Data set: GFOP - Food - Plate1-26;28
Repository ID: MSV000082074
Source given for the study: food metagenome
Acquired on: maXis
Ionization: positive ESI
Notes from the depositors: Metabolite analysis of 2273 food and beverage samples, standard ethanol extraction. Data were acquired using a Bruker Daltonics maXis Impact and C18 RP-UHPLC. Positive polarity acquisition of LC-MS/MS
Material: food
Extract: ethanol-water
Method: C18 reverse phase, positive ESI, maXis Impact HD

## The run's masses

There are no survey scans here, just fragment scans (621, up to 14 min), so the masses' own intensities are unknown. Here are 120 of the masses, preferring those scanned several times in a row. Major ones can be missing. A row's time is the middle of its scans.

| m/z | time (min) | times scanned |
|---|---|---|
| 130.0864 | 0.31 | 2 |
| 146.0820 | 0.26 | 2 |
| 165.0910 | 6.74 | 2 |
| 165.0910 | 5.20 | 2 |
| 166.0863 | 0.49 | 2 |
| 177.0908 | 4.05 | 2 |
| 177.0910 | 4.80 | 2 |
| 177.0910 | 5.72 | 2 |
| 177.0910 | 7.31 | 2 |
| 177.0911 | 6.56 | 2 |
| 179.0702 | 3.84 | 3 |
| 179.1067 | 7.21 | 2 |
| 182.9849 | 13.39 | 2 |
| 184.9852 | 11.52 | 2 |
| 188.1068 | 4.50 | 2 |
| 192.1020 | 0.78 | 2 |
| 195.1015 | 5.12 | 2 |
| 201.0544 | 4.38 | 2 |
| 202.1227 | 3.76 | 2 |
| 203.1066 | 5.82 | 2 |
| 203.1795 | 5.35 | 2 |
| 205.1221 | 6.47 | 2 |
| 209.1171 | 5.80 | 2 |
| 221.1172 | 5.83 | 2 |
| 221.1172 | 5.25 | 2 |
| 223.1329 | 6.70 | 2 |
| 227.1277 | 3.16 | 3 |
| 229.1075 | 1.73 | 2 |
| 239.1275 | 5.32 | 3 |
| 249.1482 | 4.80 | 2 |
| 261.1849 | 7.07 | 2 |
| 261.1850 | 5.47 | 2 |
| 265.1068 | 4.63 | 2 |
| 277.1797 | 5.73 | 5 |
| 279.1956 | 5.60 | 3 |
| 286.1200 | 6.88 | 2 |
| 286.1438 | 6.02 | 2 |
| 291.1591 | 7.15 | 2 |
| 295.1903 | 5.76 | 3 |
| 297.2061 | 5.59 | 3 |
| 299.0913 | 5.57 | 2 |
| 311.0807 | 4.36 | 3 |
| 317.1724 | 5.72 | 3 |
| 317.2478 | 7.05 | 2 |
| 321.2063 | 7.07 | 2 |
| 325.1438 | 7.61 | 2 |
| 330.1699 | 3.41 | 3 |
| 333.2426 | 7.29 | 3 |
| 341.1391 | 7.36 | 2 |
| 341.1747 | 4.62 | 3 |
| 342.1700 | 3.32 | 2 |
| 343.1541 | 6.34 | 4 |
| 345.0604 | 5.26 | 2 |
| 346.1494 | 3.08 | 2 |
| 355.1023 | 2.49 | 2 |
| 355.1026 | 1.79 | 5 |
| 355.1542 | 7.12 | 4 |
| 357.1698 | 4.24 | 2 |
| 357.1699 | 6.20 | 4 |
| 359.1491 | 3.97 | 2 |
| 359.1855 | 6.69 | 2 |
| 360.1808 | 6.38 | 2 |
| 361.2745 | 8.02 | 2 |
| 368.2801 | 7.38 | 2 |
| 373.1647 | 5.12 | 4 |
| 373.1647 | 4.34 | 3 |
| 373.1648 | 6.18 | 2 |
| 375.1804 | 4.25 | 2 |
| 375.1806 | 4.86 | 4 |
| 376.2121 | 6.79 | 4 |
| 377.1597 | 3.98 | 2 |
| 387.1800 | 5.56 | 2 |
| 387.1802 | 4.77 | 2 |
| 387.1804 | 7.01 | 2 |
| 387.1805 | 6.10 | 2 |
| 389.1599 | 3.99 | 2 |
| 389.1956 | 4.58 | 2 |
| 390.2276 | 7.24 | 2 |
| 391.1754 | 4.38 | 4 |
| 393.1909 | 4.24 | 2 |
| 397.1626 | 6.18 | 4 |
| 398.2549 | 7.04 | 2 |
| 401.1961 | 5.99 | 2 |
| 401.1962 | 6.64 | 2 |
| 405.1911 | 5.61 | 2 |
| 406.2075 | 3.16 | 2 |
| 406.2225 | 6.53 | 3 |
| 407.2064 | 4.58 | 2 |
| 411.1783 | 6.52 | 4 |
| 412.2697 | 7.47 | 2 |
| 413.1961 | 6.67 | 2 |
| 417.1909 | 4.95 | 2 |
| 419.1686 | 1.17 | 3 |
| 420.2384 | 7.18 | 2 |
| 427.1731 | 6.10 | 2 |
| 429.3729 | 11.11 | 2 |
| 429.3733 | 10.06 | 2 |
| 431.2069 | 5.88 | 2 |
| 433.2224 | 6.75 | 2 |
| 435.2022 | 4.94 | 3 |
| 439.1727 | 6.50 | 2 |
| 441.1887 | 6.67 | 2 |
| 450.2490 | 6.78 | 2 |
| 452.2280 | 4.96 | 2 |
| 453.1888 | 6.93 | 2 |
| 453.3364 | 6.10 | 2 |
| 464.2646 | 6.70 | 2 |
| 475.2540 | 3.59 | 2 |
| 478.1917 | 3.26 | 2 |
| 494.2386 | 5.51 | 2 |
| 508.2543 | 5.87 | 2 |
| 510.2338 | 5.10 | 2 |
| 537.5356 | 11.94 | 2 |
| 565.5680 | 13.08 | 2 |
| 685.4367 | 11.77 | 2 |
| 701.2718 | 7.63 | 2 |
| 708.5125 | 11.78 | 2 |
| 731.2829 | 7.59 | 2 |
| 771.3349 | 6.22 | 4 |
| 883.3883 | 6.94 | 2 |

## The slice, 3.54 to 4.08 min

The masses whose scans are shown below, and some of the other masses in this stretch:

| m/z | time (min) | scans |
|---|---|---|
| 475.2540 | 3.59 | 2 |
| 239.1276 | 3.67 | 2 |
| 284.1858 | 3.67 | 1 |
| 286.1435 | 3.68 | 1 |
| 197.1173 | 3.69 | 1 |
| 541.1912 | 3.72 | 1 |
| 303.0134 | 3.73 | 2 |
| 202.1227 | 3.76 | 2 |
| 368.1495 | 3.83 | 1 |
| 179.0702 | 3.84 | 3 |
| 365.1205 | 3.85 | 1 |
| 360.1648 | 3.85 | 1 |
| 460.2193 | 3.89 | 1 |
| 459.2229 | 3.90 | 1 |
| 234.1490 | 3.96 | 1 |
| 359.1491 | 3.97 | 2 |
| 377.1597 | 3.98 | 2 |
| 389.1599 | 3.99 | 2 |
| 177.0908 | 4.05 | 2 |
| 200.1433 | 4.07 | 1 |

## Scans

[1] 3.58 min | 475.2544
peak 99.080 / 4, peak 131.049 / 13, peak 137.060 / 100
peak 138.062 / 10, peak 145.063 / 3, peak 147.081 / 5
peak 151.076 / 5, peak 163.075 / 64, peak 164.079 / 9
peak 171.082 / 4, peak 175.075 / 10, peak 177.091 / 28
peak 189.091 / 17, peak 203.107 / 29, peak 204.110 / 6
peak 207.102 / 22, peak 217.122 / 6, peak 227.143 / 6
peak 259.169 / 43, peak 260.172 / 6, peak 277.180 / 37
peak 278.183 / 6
C23H39O10+; most likely C23H38O10 as [M+H]+. No structure assigned. Class: Fatty Acyls.
Assigned peaks: 131.049 C9H7O+ | 147.081 C10H11O+ | 151.076 C9H11O2+ | 163.075 C10H11O2+ | 175.075 C11H11O2+ | 177.091 C11H13O2+ | 189.091 C12H13O2+ | 203.107 C13H15O2+ | 207.102 C12H15O3+ | 217.122 C14H17O2+ | 227.143 C16H19O+ | 259.169 C17H23O2+ | 277.180 C17H25O3+

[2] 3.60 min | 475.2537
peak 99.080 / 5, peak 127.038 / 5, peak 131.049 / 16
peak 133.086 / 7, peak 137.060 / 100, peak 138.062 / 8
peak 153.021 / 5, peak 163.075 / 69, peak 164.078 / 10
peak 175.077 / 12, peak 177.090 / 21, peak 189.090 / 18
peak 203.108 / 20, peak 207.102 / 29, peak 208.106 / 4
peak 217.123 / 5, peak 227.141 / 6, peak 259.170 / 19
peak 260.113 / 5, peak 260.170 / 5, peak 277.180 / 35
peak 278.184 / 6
C23H39O10+; most likely C23H38O10 as [M+H]+. No structure assigned. Class: Fatty Acyls.
Assigned peaks: 99.080 C6H11O+ | 127.038 C6H7O3+ | 131.049 C9H7O+ | 133.086 C6H13O3+ | 163.075 C10H11O2+ | 177.090 C11H13O2+ | 189.090 C12H13O2+ | 207.102 C12H15O3+ | 217.123 C14H17O2+ | 277.180 C17H25O3+

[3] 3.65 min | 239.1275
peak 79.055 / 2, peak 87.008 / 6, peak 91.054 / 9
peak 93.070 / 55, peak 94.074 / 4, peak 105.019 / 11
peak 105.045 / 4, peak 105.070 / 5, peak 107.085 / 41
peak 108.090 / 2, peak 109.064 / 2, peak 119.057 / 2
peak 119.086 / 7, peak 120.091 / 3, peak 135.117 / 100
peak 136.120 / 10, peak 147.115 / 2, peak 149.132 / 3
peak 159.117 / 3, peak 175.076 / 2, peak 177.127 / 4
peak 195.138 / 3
C13H19O4+; most likely C13H18O4 as [M+H]+. No structure assigned.
Assigned peaks: 87.008 C3H3O3+ | 91.054 C7H7+ | 93.070 C7H9+ | 105.019 C3H5O4+ | 105.070 C8H9+ | 107.085 C8H11+ | 119.086 C9H11+ | 135.117 C10H15+ | 177.127 C12H17O+ loss of CH2O3

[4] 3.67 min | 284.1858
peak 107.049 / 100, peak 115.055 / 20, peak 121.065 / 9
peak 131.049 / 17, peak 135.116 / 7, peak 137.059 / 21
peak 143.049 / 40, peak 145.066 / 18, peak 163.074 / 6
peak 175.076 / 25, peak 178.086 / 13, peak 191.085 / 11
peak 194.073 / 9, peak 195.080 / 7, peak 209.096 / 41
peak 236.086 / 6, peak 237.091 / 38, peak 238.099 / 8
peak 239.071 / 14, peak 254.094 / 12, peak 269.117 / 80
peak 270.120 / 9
Composition C15H26NO4+; not identified further. Much of the strong signal is not assigned to this ion.

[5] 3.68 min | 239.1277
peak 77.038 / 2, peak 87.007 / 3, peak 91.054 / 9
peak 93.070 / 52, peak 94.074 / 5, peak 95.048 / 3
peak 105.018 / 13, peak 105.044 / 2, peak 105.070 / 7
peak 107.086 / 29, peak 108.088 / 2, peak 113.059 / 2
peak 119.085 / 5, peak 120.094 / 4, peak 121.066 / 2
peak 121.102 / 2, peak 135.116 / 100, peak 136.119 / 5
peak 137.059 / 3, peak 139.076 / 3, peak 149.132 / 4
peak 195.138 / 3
C13H19O4+; most likely C13H18O4 as [M+H]+. No structure assigned.
Assigned peaks: 91.054 C7H7+ | 93.070 C7H9+ | 105.018 C3H5O4+ | 105.070 C8H9+ | 107.086 C8H11+ | 119.085 C9H11+ | 135.116 C10H15+

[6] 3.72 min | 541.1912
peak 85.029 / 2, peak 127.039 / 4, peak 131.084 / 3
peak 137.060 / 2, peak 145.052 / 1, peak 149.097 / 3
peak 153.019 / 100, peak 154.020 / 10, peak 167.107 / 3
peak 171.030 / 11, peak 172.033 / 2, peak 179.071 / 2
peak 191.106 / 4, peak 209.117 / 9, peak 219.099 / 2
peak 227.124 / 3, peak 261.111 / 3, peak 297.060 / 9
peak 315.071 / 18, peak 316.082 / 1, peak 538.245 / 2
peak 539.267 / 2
C25H33O13+; most likely C25H32O13 as [M+H]+. No structure assigned.
Structure candidates for C25H32O13 [M+H]+, most likely first: O=C(O)CC1CCC(=O)C1CC=CCCOC1OC(COC(=O)c2cc(O)c(O)c(O)c2)C(O)C(O)C1O (12%) | other (88%)
Assigned peaks: 127.039 C6H7O3+ | 153.019 C7H5O4+ | 209.117 C12H17O3+ | 297.060 C13H13O8+ | 315.071 C13H15O9+

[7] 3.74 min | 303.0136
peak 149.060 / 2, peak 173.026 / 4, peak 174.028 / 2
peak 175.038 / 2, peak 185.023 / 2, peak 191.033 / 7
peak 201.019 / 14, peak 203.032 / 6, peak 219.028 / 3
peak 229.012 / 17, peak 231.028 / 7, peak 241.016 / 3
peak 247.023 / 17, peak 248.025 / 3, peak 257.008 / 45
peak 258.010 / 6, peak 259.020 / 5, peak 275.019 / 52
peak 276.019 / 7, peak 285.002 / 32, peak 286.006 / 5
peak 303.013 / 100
Neutral formula C14H6O8 ([M+H]+); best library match Ellagic acid, SMILES O=c1oc2c(O)c(O)cc3c(=O)oc4c(O)c(O)cc1c4c23. Belongs to Phenylpropanoids and polyketides / Tannins.
Assigned peaks: 219.028 C11H7O5+ loss of C3O3 | 231.028 C12H7O5+ loss of C2O3 | 247.023 C12H7O6+ loss of C2O2 | 275.019 C13H7O7+ loss of CO | 303.013 precursor

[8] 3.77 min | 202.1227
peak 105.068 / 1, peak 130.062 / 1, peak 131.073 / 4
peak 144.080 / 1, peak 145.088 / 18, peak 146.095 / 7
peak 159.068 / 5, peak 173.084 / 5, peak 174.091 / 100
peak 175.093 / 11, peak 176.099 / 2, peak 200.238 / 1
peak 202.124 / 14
[M+H]+ of C13H15NO; a weak lead is 6-ethoxy-2,4-dimethylquinoline, CCOc1ccc2nc(C)cc(C)c2c1 or something close to it. Class: Quinolines and derivatives.
Structure candidates for C13H15NO [M+H]+, most likely first: 6-ethoxy-2,4-dimethylquinoline, CCOc1ccc2nc(C)cc(C)c2c1 (47%) | other (53%)
Assigned peaks: 145.088 C10H11N+• | 174.091 C11H12NO+ loss of C2H4 | 202.124 precursor

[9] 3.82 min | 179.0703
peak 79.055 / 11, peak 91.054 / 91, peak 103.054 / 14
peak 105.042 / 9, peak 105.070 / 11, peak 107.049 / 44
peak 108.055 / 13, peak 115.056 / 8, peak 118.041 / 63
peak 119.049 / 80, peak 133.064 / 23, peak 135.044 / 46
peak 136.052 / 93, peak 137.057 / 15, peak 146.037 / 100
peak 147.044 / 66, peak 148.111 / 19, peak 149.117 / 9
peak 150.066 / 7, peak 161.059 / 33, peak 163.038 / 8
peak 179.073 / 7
Composition C10H11O3+; not identified further.
Assigned peaks: 79.055 C6H7+ | 91.054 C7H7+ loss of C3H4O3 | 103.054 C8H7+ loss of C2H4O3 | 105.070 C8H9+ loss of C2H2O3 | 107.049 C7H7O+ loss of C3H4O2 | 118.041 C8H6O+• | 119.049 C8H7O+ loss of C2H4O2 | 133.064 C9H9O+ loss of CH2O2 | 135.044 C8H7O2+ loss of C2H4O | 136.052 C8H8O2+• | 146.037 C9H6O2+• | 147.044 C9H7O2+ loss of CH4O | 161.059 C10H9O2+ loss of H2O

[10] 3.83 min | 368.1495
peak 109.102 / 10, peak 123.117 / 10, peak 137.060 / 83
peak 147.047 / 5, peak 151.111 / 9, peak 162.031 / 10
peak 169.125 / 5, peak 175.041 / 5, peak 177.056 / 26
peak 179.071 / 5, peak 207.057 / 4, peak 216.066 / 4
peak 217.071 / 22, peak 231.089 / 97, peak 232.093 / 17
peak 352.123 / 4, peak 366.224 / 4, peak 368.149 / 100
Fragments with one fitting formula: 151.111 C10H15O+, 123.117 C9H15+.

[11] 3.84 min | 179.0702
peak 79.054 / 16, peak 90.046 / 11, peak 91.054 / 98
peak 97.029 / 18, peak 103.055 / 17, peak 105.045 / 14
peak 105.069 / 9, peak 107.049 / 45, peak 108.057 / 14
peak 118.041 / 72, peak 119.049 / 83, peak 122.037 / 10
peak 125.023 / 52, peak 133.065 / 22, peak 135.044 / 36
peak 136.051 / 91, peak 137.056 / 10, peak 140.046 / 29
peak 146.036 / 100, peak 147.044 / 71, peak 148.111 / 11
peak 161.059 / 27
Composition C10H11O3+; not identified further.
Assigned peaks: 79.054 C6H7+ | 90.046 C7H6+• | 91.054 C7H7+ loss of C3H4O3 | 97.029 C5H5O2+ loss of C5H6O | 105.069 C8H9+ loss of C2H2O3 | 107.049 C7H7O+ loss of C3H4O2 | 108.057 C7H8O+• | 118.041 C8H6O+• | 119.049 C8H7O+ loss of C2H4O2 | 125.023 C6H5O3+ loss of C4H6 | 133.065 C9H9O+ loss of CH2O2 | 135.044 C8H7O2+ loss of C2H4O | 136.051 C8H8O2+• | 140.046 C7H8O3+• | 146.036 C9H6O2+• | 147.044 C9H7O2+ loss of CH4O | 161.059 C10H9O2+ loss of H2O

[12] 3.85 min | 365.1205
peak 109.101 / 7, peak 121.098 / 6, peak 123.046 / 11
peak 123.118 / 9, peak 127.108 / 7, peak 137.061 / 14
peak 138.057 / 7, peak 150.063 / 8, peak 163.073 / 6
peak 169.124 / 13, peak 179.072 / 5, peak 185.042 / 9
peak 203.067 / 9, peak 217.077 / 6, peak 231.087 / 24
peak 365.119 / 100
Ion formula probably C16H22NaO8+.

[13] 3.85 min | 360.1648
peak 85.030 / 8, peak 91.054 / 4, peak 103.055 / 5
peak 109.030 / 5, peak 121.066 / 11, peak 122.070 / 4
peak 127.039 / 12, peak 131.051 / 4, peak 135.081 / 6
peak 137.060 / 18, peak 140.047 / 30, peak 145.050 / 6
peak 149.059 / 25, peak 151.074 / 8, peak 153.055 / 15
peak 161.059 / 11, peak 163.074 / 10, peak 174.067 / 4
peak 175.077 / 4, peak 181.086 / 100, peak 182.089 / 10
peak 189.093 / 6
C16H26NO8+; most likely C16H22O8 as [M+NH4]+. No structure assigned.
Assigned peaks: 91.054 C7H7+ | 127.039 C6H7O3+ | 135.081 C9H11O+ | 140.047 C7H8O3+• | 145.050 C6H9O4+ | 149.059 C9H9O2+ | 153.055 C8H9O3+ | 161.059 C10H9O2+ | 163.074 C10H11O2+ | 181.086 C10H13O3+

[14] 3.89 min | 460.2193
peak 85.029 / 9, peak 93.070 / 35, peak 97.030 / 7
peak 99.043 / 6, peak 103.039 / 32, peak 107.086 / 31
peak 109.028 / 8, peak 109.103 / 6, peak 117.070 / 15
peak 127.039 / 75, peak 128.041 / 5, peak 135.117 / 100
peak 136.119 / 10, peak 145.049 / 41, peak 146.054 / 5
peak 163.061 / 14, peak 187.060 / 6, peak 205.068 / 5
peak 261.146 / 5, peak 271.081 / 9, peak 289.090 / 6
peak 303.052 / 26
Fragments with one fitting formula: 163.061 C7H7N4O+, 135.117 C10H15+, 127.039 C6H7O3+, 117.070 C9H9+, 109.028 C6H5O2+, 103.039 C4H7O3+, 93.070 C7H9+, 85.029 C4H5O2+.

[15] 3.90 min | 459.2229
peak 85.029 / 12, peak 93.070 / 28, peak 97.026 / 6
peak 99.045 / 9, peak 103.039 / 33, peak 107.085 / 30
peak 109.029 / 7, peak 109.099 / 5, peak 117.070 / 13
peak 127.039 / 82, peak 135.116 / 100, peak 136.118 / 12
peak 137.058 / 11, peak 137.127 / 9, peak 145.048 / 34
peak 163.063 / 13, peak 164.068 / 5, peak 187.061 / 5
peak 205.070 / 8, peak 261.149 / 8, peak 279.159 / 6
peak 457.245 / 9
Fragments with one fitting formula: 127.039 C6H7O3+, 117.070 C9H9+, 103.039 C4H7O3+, 99.045 C5H7O2+, 93.070 C7H9+.

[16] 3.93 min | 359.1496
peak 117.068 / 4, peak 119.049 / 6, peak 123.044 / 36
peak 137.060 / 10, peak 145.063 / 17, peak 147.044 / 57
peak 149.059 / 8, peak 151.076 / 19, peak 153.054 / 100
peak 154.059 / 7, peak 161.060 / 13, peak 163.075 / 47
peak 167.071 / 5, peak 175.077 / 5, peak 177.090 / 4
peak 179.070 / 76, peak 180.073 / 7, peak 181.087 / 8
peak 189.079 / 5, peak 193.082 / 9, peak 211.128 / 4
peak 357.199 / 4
Composition C20H23O6+; not identified further.
Assigned peaks: 119.049 C8H7O+ | 123.044 C7H7O2+ | 147.044 C9H7O2+ | 151.076 C9H11O2+ | 153.054 C8H9O3+ | 161.060 C10H9O2+ | 163.075 C10H11O2+ | 167.071 C9H11O3+ | 179.070 C10H11O3+

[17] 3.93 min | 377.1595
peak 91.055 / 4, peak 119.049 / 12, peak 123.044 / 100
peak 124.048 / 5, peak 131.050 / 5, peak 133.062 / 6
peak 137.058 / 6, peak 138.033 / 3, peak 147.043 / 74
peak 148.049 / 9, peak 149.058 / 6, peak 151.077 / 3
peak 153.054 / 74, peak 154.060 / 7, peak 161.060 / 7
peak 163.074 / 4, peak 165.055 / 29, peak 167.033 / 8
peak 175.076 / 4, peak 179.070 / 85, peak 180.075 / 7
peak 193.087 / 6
C20H25O7+; most likely C20H24O7 as [M+H]+. No structure assigned. Class: Diarylheptanoids.
Structure candidates for C20H24O7 [M+H]+, most likely first: COc1cc(CCC(O)CC(=O)CCc2ccc(O)c(O)c2)cc(O)c1O (in silico) (16%) | other (84%)
Assigned peaks: 119.049 C8H7O+ | 123.044 C7H7O2+ | 131.050 C9H7O+ | 147.043 C9H7O2+ | 153.054 C8H9O3+ | 161.060 C10H9O2+ | 163.074 C10H11O2+ | 165.055 C9H9O3+ | 167.033 C8H7O4+ | 179.070 C10H11O3+

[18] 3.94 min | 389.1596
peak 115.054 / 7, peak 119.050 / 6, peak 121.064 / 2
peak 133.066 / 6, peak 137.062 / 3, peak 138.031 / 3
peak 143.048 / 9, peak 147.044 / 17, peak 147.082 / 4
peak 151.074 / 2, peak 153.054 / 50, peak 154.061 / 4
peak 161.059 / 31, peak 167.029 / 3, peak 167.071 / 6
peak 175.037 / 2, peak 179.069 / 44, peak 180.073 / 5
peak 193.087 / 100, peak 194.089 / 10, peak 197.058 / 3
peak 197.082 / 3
Composition C21H25O7+; not identified further. Class: Diarylheptanoids.
Assigned peaks: 115.054 C9H7+ | 119.050 C8H7O+ | 147.044 C9H7O2+ | 153.054 C8H9O3+ | 161.059 C10H9O2+ | 167.071 C9H11O3+ | 179.069 C10H11O3+ | 193.087 C11H13O3+

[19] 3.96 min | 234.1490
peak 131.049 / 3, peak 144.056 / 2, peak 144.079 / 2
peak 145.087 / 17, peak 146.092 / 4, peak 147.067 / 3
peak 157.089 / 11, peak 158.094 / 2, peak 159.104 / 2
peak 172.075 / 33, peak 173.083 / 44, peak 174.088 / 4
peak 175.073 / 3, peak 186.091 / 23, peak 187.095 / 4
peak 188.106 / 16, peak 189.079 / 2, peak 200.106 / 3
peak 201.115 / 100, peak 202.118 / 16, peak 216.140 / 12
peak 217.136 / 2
Composition C14H20NO2+; not identified further. Class: Indoles and derivatives.
Assigned peaks: 157.089 C11H11N+• | 172.075 C11H10NO+ | 173.083 C11H11NO+• | 186.091 C12H12NO+ | 201.115 C13H15NO+•

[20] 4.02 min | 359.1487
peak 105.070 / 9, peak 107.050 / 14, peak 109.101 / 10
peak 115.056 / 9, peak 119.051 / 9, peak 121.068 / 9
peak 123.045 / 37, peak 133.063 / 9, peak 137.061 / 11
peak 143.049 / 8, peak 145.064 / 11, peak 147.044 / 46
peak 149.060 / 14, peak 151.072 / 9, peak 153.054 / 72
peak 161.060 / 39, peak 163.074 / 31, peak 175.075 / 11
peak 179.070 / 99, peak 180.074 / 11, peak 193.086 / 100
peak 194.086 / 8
Appears at about the same time as scan 17, and together they fit one molecule, C20H24O7, as [M+H]+ there and [M+H-H2O]+ here. So this ion is probably C20H23O6+.
Assigned peaks: 105.070 C8H9+ | 109.101 C8H13+ | 123.045 C7H7O2+ | 143.049 C10H7O+ | 145.064 C10H9O+ | 147.044 C9H7O2+ | 149.060 C9H9O2+ | 153.054 C8H9O3+ | 161.060 C10H9O2+ | 163.074 C10H11O2+ | 175.075 C11H11O2+ | 179.070 C10H11O3+ | 193.086 C11H13O3+

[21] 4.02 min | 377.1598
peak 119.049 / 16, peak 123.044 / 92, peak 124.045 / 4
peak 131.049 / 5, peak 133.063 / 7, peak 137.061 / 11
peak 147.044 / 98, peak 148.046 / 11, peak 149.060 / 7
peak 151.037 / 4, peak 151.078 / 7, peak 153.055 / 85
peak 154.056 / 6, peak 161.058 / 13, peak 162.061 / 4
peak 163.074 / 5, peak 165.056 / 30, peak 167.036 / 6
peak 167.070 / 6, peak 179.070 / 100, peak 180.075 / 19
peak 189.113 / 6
C20H25O7+; most likely C20H24O7 as [M+H]+. No structure assigned. Class: Diarylheptanoids.
Structure candidates for C20H24O7 [M+H]+, most likely first: COc1cc(CCC(O)CC(=O)CCc2ccc(O)c(O)c2)cc(O)c1O (in silico) (16%) | other (84%)
Assigned peaks: 119.049 C8H7O+ | 123.044 C7H7O2+ | 131.049 C9H7O+ | 147.044 C9H7O2+ | 149.060 C9H9O2+ | 153.055 C8H9O3+ | 163.074 C10H11O2+ | 167.070 C9H11O3+ | 179.070 C10H11O3+ | 189.113 C9H17O4+

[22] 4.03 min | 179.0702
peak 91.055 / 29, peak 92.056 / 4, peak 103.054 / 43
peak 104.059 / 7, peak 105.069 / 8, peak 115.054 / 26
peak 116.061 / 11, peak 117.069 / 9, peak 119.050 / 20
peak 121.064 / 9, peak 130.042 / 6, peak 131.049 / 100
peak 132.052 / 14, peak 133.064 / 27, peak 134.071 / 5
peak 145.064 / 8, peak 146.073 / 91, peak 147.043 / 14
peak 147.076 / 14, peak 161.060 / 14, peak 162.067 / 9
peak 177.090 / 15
Composition C10H11O3+; not identified further.
Assigned peaks: 91.055 C7H7+ loss of C3H4O3 | 103.054 C8H7+ loss of C2H4O3 | 115.054 C9H7+ loss of CH2O2 + H2O | 117.069 C9H9+ loss of CH2O3 | 119.050 C8H7O+ loss of C2H4O2 | 121.064 C8H9O+ loss of C2H2O2 | 131.049 C9H7O+ loss of CH4O2 | 133.064 C9H9O+ loss of CH2O2 | 147.043 C9H7O2+ loss of CH4O | 161.060 C10H9O2+ loss of H2O

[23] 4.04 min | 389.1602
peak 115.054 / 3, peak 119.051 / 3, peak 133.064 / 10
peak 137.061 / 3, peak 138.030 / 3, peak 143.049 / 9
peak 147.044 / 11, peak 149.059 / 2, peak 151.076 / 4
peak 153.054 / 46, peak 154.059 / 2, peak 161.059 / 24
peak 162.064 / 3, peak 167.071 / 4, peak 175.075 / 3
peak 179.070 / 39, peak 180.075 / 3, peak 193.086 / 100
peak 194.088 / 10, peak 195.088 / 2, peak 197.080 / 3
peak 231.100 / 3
Composition C21H25O7+; not identified further. Class: Diarylheptanoids.
Assigned peaks: 133.064 C9H9O+ | 143.049 C10H7O+ | 147.044 C9H7O2+ | 153.054 C8H9O3+ | 161.059 C10H9O2+ | 167.071 C9H11O3+ | 179.070 C10H11O3+ | 193.086 C11H13O3+

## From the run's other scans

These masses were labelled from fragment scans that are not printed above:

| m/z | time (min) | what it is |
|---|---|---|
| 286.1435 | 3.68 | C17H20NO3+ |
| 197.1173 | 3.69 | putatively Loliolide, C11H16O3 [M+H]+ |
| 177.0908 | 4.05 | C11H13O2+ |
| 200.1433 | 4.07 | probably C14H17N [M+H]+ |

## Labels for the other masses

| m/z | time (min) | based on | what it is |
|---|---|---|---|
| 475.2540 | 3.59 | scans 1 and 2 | probably C23H38O10 [M+H]+ |
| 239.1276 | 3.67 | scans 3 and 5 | probably C13H18O4 [M+H]+ |
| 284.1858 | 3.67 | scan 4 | probably C15H26NO4+ (the spectrum may be mixed) |
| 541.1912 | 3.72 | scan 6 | probably C25H32O13 [M+H]+ |
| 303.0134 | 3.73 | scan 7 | putatively Ellagic acid, C14H6O8 [M+H]+ |
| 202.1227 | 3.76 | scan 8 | tentatively 6-ethoxy-2,4-dimethylquinoline or an isomer, C13H15NO [M+H]+ |
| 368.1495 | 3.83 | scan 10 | unknown |
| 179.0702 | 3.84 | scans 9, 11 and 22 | C10H11O3+ |
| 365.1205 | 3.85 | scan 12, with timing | probably [M+Na]+ of the molecule that gives 360.1648 (C16H22O8) |
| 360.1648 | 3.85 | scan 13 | probably C16H22O8 [M+NH4]+ |
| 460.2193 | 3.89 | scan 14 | unknown |
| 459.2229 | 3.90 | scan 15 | unknown |
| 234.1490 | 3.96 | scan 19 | C14H20NO2+ |
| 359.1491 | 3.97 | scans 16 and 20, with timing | probably [M+H-H2O]+ of the molecule that gives 377.1597 (C20H24O7) |
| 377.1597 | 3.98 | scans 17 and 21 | probably C20H24O7 [M+H]+ |
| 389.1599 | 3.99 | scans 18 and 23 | C21H25O7+ |

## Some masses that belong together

- At 3.85 min, 2 masses probably come from one molecule, C16H22O8: 360.1648 [M+NH4]+ and 365.1205 [M+Na]+.
- At 3.98 min, 2 masses probably come from one molecule, C20H24O7: 377.1597 [M+H]+ and 359.1491 [M+H-H2O]+.